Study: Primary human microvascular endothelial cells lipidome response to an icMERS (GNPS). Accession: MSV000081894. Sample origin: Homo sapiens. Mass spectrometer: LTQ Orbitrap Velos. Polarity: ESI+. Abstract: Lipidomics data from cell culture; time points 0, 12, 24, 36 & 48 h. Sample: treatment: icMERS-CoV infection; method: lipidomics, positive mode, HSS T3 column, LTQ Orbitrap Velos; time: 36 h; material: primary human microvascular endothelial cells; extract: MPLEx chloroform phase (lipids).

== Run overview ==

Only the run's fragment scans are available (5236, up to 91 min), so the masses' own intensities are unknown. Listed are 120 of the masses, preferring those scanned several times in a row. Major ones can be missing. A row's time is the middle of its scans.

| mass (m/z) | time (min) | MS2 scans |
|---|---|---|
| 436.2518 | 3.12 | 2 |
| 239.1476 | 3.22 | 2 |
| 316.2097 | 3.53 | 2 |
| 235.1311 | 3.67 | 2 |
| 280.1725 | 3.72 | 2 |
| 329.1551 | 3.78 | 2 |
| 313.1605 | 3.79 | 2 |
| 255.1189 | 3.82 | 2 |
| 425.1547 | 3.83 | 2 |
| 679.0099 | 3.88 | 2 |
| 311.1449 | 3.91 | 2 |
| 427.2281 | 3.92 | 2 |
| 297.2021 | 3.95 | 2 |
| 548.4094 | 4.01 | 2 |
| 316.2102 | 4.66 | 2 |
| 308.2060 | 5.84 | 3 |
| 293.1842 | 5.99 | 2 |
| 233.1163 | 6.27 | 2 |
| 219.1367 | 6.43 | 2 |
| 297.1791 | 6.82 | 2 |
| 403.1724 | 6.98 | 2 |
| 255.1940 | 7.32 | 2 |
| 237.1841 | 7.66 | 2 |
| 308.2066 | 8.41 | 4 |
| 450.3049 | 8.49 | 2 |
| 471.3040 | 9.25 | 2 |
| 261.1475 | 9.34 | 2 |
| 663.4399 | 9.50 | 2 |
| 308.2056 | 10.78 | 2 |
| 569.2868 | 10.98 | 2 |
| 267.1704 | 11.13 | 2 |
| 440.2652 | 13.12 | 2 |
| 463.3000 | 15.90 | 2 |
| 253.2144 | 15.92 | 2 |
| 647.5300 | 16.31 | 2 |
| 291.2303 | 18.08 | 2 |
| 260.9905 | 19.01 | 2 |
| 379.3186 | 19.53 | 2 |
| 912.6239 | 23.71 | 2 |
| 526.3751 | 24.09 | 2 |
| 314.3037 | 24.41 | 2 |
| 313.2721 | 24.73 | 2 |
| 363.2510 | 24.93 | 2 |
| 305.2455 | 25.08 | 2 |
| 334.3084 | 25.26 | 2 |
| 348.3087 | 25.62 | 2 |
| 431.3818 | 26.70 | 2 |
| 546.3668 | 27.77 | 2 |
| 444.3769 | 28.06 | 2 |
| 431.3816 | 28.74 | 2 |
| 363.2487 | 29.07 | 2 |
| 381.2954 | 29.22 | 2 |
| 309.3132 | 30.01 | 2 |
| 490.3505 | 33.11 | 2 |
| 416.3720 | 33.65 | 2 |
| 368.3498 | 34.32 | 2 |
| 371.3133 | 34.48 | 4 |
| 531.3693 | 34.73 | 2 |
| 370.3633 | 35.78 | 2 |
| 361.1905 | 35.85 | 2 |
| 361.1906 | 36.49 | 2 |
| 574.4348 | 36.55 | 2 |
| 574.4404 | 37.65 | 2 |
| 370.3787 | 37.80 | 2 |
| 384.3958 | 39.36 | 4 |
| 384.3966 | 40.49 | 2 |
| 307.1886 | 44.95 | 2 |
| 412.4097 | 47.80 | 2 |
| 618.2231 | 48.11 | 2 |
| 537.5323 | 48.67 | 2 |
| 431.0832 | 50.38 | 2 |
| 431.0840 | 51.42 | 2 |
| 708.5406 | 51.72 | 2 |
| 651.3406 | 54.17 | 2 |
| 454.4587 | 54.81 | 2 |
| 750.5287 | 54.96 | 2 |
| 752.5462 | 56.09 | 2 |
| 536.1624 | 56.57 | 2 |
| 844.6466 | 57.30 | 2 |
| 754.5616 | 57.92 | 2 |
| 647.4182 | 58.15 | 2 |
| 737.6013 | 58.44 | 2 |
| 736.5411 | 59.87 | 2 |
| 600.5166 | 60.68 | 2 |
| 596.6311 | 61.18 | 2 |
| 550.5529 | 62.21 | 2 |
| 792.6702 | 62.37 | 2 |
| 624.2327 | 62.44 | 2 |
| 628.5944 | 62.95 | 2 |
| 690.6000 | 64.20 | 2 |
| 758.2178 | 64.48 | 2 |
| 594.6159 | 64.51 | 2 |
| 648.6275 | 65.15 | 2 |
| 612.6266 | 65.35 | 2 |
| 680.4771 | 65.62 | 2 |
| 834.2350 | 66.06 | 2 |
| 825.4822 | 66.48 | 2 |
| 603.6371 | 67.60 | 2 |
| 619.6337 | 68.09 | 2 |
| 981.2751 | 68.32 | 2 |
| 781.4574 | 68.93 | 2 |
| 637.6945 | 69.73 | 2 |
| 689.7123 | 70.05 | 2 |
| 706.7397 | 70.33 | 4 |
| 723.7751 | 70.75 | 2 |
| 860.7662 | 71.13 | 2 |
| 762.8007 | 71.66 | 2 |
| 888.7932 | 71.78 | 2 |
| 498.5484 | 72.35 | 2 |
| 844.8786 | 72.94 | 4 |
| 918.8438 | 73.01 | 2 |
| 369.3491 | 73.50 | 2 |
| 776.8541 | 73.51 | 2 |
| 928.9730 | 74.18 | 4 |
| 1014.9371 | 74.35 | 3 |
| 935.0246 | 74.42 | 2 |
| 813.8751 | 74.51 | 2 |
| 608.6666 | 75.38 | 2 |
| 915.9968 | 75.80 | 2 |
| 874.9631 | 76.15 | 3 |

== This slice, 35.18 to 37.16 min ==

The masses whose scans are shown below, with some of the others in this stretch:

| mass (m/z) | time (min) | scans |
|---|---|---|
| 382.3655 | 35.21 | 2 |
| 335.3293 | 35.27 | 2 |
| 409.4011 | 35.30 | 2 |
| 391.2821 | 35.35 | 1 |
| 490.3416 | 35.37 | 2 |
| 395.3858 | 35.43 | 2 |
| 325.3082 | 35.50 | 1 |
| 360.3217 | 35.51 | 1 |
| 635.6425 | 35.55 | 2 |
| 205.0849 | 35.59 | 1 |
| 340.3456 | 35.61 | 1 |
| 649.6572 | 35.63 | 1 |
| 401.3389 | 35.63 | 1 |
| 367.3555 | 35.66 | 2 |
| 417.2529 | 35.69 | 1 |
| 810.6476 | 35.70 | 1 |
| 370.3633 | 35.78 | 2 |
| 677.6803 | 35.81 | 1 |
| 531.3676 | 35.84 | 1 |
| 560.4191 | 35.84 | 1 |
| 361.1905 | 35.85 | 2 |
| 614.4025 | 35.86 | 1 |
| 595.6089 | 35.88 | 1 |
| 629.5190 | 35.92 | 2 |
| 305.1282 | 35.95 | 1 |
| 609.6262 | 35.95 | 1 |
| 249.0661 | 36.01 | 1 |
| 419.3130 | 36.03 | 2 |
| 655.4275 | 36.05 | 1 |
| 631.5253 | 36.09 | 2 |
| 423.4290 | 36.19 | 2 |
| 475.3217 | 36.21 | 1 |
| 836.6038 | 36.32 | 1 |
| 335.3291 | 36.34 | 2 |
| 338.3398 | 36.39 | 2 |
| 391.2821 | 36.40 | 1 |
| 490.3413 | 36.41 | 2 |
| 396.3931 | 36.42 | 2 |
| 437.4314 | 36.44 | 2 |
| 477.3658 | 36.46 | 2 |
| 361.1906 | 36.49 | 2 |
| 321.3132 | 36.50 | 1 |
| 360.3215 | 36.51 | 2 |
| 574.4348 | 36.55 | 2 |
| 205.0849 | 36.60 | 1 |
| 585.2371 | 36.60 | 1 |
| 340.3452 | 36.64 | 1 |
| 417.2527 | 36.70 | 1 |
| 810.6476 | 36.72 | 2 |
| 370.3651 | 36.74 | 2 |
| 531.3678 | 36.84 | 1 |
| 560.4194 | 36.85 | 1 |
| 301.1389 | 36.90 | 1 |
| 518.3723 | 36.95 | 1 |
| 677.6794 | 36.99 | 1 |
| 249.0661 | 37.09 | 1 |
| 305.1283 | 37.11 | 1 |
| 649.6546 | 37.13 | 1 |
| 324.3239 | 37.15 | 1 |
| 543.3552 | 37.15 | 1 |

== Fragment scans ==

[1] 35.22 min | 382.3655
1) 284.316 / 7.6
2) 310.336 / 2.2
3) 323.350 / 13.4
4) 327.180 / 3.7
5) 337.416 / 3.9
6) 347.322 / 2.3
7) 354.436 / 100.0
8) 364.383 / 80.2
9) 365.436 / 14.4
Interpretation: The ion is C24H48NO2+. This scan alone may not settle the call. Some main peaks are unassigned, so the spectrum may be mixed.

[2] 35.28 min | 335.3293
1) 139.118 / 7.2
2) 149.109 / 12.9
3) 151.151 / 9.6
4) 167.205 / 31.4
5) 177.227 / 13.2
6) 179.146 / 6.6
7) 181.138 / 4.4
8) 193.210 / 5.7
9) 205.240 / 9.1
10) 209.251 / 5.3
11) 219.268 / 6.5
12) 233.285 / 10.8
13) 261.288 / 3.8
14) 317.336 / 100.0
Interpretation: The ion is C23H43O+. This scan alone may not settle the call. Some main peaks are unassigned, so the spectrum may be mixed.

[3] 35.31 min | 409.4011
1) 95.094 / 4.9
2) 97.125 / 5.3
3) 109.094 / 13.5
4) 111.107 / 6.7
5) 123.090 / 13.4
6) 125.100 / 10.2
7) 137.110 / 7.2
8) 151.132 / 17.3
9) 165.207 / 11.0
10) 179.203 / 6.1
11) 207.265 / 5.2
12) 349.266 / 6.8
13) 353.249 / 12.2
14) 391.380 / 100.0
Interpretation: The ion is C27H53O2+. This scan alone may not settle the call. Some main peaks are unassigned, so the spectrum may be mixed.

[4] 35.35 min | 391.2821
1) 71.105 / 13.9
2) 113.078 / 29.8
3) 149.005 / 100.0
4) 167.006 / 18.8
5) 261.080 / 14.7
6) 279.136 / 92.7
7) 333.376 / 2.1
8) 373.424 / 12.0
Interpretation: Best ion formula, uncertain: C24H39O4+. This scan alone may not settle the call. Some main peaks are unassigned, so the spectrum may be mixed.

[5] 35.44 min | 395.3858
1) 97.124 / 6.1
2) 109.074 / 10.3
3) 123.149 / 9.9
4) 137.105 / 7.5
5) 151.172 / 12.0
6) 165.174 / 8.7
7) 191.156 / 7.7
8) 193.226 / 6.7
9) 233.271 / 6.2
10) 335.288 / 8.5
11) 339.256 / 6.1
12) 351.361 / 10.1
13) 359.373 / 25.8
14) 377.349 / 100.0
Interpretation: The ion is C26H51O2+. This scan alone may not settle the call. Some main peaks are unassigned, so the spectrum may be mixed.

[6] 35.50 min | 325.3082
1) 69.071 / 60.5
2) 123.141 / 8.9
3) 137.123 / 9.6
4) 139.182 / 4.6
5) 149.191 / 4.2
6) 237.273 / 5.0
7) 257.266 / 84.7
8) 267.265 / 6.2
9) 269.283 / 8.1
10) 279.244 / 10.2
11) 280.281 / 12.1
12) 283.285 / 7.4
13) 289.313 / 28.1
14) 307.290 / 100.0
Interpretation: Best ion formula, uncertain: C21H41O2+. This scan alone may not settle the call.

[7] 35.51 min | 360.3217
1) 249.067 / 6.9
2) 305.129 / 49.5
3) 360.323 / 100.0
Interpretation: The ion is C22H43NNaO+. This ion alone may not settle the call.

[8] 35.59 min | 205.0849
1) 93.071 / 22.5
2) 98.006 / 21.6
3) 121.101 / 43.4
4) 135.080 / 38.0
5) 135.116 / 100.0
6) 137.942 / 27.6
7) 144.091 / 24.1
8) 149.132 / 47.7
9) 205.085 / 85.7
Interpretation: Best ion formula, uncertain: C12H13O3+. This spectrum alone may not be enough to confirm it.

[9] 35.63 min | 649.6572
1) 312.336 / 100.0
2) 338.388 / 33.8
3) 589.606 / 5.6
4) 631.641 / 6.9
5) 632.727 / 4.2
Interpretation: Best ion formula, uncertain: C42H85N2O2+. Confidence 0.51.

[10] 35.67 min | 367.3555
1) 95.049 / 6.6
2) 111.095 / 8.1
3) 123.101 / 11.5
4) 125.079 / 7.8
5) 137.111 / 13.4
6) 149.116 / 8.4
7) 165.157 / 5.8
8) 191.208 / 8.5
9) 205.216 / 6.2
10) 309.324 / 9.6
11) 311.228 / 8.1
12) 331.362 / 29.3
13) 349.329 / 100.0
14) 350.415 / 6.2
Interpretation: Best ion formula, uncertain: C24H47O2+. Some main peaks are unassigned, so the spectrum may be mixed.

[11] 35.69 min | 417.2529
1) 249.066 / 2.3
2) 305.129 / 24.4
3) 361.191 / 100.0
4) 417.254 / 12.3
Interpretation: Ion C25H38O3P+, likely [M+H]+ of C25H37O3P; structure open. Confidence 0.84. Class: Benzene and substituted derivatives. This scan alone may not settle the call.
Possible structures for C25H37O3P [M+H]+ (probability):
CC(C)(C)c1ccc(OP(C)(=O)Oc2ccc(C(C)(C)C)cc2C(C)(C)C)cc1 (in silico): 0.06
Cc1ccc(OP(O)Oc2ccc(C(C)(C)C)cc2C(C)(C)C)c(C(C)(C)C)c1: 0.04
Cc1cc(C(C)(C)C)ccc1OP(O)Oc1ccc(C(C)(C)C)cc1C(C)(C)C: 0.03
something else: 0.87
Peaks:
305.129 C17H22O3P+
361.191 C21H30O3P+ (C4H8 lost)
417.254 precursor

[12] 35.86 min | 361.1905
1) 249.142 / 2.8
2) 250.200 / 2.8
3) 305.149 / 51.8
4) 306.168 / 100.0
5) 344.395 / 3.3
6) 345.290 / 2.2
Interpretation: Best ion formula, uncertain: C20H26FN2O3+. This scan alone may not settle the call. Some main peaks are unassigned, so the spectrum may be mixed.

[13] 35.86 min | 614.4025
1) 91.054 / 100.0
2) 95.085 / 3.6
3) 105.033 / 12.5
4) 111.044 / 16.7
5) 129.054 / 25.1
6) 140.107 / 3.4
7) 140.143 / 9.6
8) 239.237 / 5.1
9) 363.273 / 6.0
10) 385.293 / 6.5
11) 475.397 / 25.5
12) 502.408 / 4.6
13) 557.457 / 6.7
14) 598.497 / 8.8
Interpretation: Best ion formula, uncertain: C36H56NO7+. Confidence 0.68.
Peaks:
91.054 C7H7+
105.033 C7H5O+
111.044 C6H7O2+
129.054 C6H9O3+
239.237 C16H31O+
363.273 C19H39O6+
385.293 C22H41O5+
475.397 C30H53NO3+•

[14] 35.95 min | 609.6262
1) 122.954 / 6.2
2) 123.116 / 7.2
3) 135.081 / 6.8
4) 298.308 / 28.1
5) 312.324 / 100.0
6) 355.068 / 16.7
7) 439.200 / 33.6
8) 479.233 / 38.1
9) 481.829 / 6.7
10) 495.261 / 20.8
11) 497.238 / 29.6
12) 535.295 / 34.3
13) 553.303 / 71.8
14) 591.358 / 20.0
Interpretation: Low-mass fragments fit 135.081 C9H11O+, 123.116 C9H15+. Formula: undetermined. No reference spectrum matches.

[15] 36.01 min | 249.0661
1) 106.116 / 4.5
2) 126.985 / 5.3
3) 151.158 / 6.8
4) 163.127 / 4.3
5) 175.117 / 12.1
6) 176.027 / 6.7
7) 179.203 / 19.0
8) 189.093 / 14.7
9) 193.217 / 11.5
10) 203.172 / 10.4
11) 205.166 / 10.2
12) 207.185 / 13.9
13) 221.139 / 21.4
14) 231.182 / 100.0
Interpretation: The ion is C13H14O3P+. This scan alone may not settle the call.

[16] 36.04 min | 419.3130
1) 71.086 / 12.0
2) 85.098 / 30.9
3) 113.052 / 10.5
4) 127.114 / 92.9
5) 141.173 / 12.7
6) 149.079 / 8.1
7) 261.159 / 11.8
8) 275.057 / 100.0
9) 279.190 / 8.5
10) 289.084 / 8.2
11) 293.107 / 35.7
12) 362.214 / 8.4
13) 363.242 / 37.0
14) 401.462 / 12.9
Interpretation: Best ion formula, uncertain: C26H43O4+. This scan alone may not settle the call. Some main peaks are unassigned, so the spectrum may be mixed.

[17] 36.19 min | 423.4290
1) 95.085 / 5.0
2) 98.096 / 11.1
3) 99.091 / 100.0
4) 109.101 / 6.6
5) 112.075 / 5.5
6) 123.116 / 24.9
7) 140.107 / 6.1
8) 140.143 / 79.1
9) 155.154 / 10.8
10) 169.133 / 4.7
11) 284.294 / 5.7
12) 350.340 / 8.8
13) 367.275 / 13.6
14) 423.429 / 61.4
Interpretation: [M+H]+ of C27H54N2O; a weak lead is N-(2,2,6,6-tetramethylpiperidin-4-yl)octadecanamide, CCCCCCCCCCCCCCCCCC(=O)NC1CC(C)(C)NC(C)(C)C1 or something close to it. Confidence 0.65.
Peaks:
95.085 C7H11+
98.096 C6H12N+
99.091 C5H11N2+
109.101 C8H13+
112.075 C6H10NO+
123.116 C9H15+
140.107 C8H14NO+
140.143 C9H18N+
155.154 C9H19N2+
169.133 C9H17N2O+
284.294 C18H38NO+
350.340 C23H44NO+ (C4H11N lost)
423.429 precursor

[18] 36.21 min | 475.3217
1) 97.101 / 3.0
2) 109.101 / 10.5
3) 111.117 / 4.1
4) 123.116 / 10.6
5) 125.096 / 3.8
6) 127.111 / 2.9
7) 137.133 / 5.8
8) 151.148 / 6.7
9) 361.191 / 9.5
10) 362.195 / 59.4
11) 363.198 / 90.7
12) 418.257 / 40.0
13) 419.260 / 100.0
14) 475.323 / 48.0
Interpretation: Mass differences fit C4H8 to 419.260. Low-mass fragments fit 151.148 C11H19+, 137.133 C10H17+, 123.116 C9H15+, 109.101 C8H13+. Formula: undetermined. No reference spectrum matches.

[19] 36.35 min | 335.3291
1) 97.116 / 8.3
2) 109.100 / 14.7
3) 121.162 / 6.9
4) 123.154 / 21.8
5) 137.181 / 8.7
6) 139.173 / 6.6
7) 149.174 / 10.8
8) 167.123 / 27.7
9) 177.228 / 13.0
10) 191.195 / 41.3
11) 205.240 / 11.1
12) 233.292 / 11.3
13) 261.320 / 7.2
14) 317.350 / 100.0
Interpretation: The ion is C23H43O+. This scan alone may not settle the call. Some main peaks are unassigned, so the spectrum may be mixed.

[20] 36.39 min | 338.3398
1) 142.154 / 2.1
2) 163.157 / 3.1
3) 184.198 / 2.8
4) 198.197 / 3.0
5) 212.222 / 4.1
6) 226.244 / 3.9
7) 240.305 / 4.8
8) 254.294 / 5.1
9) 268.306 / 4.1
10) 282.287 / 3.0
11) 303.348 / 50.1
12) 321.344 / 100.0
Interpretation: The ion is C22H44NO+. This scan alone may not settle the call. Some main peaks are unassigned, so the spectrum may be mixed.

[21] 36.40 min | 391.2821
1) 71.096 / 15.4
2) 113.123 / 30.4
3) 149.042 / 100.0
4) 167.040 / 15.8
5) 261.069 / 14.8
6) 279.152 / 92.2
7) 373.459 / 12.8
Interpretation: Best ion formula, uncertain: C24H39O4+. Some main peaks are unassigned, so the spectrum may be mixed.

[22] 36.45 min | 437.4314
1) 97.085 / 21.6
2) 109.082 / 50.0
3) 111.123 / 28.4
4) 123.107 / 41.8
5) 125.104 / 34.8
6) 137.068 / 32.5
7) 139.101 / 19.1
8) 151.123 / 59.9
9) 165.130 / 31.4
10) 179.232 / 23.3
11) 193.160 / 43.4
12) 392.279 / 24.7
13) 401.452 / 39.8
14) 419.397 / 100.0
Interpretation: The ion is C29H57O2+. This scan alone may not settle the call. Some main peaks are unassigned, so the spectrum may be mixed.

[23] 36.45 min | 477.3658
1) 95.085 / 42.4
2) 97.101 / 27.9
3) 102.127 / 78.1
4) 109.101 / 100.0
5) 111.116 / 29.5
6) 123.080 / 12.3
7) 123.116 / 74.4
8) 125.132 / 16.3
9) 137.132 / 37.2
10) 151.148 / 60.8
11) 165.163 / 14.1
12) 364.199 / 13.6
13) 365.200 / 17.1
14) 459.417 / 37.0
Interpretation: Formula candidates: C28H49N2O4+ 0.64. If right, neutral C28H48N2O4, [M+H]+. If C28H49N2O4+: assigned product ions: 165.163 C12H21+, 151.148 C11H19+, 137.132 C10H17+, 125.132 C9H17+, 123.116 C9H15+, 123.080 C8H11O+, 111.116 C8H15+, 109.101 C8H13+, 102.127 C6H16N+, 97.101 C7H13+, 95.085 C7H11+. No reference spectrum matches.

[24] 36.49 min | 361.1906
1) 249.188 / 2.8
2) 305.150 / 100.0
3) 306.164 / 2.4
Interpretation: Best ion formula, uncertain: C20H26FN2O3+. Some main peaks are unassigned, so the spectrum may be mixed.

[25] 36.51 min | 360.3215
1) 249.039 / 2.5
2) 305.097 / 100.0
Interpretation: Best ion formula, uncertain: C22H43NNaO+. This ion alone may not settle the call. Some main peaks are unassigned, so the spectrum may be mixed.

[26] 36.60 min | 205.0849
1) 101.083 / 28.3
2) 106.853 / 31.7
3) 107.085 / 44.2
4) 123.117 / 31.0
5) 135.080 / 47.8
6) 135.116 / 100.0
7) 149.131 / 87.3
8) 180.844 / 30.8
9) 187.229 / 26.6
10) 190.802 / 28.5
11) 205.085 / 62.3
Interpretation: Best ion formula, uncertain: C12H13O3+. This spectrum alone may not be enough to confirm it.

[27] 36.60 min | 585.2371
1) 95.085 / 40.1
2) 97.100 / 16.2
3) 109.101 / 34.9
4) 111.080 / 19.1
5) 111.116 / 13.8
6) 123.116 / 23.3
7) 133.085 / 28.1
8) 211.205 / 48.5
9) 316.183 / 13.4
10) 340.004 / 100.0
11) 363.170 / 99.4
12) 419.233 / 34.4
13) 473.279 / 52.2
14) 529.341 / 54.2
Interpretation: Low-mass fragments fit 133.085 C6H13O3+, 123.116 C9H15+, 111.116 C8H15+, 111.080 C7H11O+, 109.101 C8H13+, 97.100 C7H13+, 95.085 C7H11+. Formula: undetermined. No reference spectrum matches.

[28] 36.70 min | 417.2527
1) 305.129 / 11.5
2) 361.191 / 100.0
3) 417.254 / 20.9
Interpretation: Ion C25H38O3P+, likely [M+H]+ of C25H37O3P; structure open. Confidence 0.84. Class: Benzene and substituted derivatives. This scan alone may not settle the call.
Possible structures for C25H37O3P [M+H]+ (probability):
CC(C)(C)c1ccc(OP(C)(=O)Oc2ccc(C(C)(C)C)cc2C(C)(C)C)cc1 (in silico): 0.06
Cc1ccc(OP(O)Oc2ccc(C(C)(C)C)cc2C(C)(C)C)c(C(C)(C)C)c1: 0.04
Cc1cc(C(C)(C)C)ccc1OP(O)Oc1ccc(C(C)(C)C)cc1C(C)(C)C: 0.03
something else: 0.87
Peaks:
305.129 C17H22O3P+
361.191 C21H30O3P+ (C4H8 lost)
417.254 precursor

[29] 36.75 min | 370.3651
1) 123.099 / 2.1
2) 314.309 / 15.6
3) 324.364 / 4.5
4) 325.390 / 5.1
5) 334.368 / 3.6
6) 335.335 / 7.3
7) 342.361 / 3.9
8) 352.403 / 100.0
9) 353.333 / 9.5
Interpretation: Best ion formula, uncertain: C23H48NO2+. This scan alone may not settle the call. Some main peaks are unassigned, so the spectrum may be mixed.

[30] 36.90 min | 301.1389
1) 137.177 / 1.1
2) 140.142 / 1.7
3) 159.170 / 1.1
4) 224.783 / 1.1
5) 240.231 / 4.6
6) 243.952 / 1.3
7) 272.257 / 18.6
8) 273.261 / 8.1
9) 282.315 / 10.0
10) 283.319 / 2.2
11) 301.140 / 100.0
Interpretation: Best ion formula, uncertain: C16H22NaO4+.

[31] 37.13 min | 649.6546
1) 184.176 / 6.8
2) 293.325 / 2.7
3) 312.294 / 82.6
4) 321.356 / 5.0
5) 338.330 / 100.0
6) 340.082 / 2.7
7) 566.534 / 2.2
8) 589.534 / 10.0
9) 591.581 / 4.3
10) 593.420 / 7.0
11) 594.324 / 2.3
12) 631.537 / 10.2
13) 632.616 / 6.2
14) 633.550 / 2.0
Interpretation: Best ion formula, uncertain: C42H85N2O2+. This scan alone may not settle the call.

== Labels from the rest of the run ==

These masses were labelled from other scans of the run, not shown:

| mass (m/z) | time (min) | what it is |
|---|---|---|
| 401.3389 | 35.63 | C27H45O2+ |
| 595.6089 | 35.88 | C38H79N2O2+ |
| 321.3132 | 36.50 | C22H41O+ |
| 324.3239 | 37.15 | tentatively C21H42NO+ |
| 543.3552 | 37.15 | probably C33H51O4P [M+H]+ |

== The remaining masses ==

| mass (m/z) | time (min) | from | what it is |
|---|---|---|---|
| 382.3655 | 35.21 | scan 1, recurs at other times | probably C24H48NO2+ (the spectrum may be mixed) (perhaps background, or a peak's tail) |
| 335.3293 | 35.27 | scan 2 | probably C23H43O+ (the spectrum may be mixed) |
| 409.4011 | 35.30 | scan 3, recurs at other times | probably C27H53O2+ (the spectrum may be mixed) (perhaps background, or a peak's tail) |
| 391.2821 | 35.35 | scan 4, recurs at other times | tentatively C24H39O4+ (the spectrum may be mixed) (perhaps background, or a peak's tail) |
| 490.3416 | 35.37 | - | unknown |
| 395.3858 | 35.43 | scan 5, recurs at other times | probably C26H51O2+ (the spectrum may be mixed) (perhaps background, or a peak's tail) |
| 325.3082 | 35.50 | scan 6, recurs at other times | tentatively C21H41O2+ (perhaps background, or a peak's tail) |
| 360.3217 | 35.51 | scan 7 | probably C22H43NNaO+ |
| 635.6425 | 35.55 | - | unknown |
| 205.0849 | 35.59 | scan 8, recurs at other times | tentatively C12H13O3+ (perhaps background, or a peak's tail) |
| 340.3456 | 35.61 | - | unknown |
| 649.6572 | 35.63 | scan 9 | tentatively C42H85N2O2+ |
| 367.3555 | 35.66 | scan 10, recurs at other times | tentatively C24H47O2+ (the spectrum may be mixed) (perhaps background, or a peak's tail) |
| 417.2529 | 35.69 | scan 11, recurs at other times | probably C25H37O3P [M+H]+ (perhaps background, or a peak's tail) |
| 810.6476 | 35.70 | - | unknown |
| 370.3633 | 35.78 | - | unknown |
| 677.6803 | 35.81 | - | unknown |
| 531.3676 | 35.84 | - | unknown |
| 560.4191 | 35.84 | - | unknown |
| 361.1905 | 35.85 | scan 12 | tentatively C20H26FN2O3+ (the spectrum may be mixed) |
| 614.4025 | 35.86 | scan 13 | tentatively C36H56NO7+ |
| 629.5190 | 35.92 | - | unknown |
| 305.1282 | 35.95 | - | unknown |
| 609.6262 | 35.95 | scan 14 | unknown |
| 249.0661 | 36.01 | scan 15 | probably C13H14O3P+ |
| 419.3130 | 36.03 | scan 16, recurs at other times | tentatively C26H43O4+ (the spectrum may be mixed) (perhaps background, or a peak's tail) |
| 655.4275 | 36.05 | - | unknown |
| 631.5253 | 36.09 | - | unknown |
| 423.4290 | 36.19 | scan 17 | tentatively N-(2,2,6,6-tetramethylpiperidin-4-yl)octadecanamide or an isomer, C27H54N2O [M+H]+, usually a lab contaminant |
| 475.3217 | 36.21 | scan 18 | unknown |
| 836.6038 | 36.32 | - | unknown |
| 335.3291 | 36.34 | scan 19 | probably C23H43O+ (the spectrum may be mixed) |
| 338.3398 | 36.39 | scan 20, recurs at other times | probably C22H44NO+ (the spectrum may be mixed) (perhaps background, or a peak's tail) |
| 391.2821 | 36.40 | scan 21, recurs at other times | tentatively C24H39O4+ (the spectrum may be mixed) (perhaps background, or a peak's tail) |
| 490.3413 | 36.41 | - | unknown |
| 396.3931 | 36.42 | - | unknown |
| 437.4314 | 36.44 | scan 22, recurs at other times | probably C29H57O2+ (the spectrum may be mixed) (perhaps background, or a peak's tail) |
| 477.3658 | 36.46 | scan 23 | unknown |
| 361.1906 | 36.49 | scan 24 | tentatively C20H26FN2O3+ (the spectrum may be mixed) |
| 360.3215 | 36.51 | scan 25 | tentatively C22H43NNaO+ (the spectrum may be mixed) |
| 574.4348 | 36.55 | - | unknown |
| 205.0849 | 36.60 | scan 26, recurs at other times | tentatively C12H13O3+ (perhaps background, or a peak's tail) |
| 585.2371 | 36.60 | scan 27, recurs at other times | unknown (perhaps background, or a peak's tail) |
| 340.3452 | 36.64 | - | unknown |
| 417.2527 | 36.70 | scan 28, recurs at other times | probably C25H37O3P [M+H]+ (perhaps background, or a peak's tail) |
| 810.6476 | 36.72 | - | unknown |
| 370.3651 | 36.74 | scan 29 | tentatively C23H48NO2+ (the spectrum may be mixed) |
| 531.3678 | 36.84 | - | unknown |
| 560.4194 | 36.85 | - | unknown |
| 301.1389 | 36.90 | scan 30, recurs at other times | tentatively C16H22NaO4+ (perhaps background, or a peak's tail) |
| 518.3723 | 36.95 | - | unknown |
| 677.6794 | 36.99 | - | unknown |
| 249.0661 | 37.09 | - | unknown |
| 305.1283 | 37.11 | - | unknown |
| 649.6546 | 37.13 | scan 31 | tentatively C42H85N2O2+ |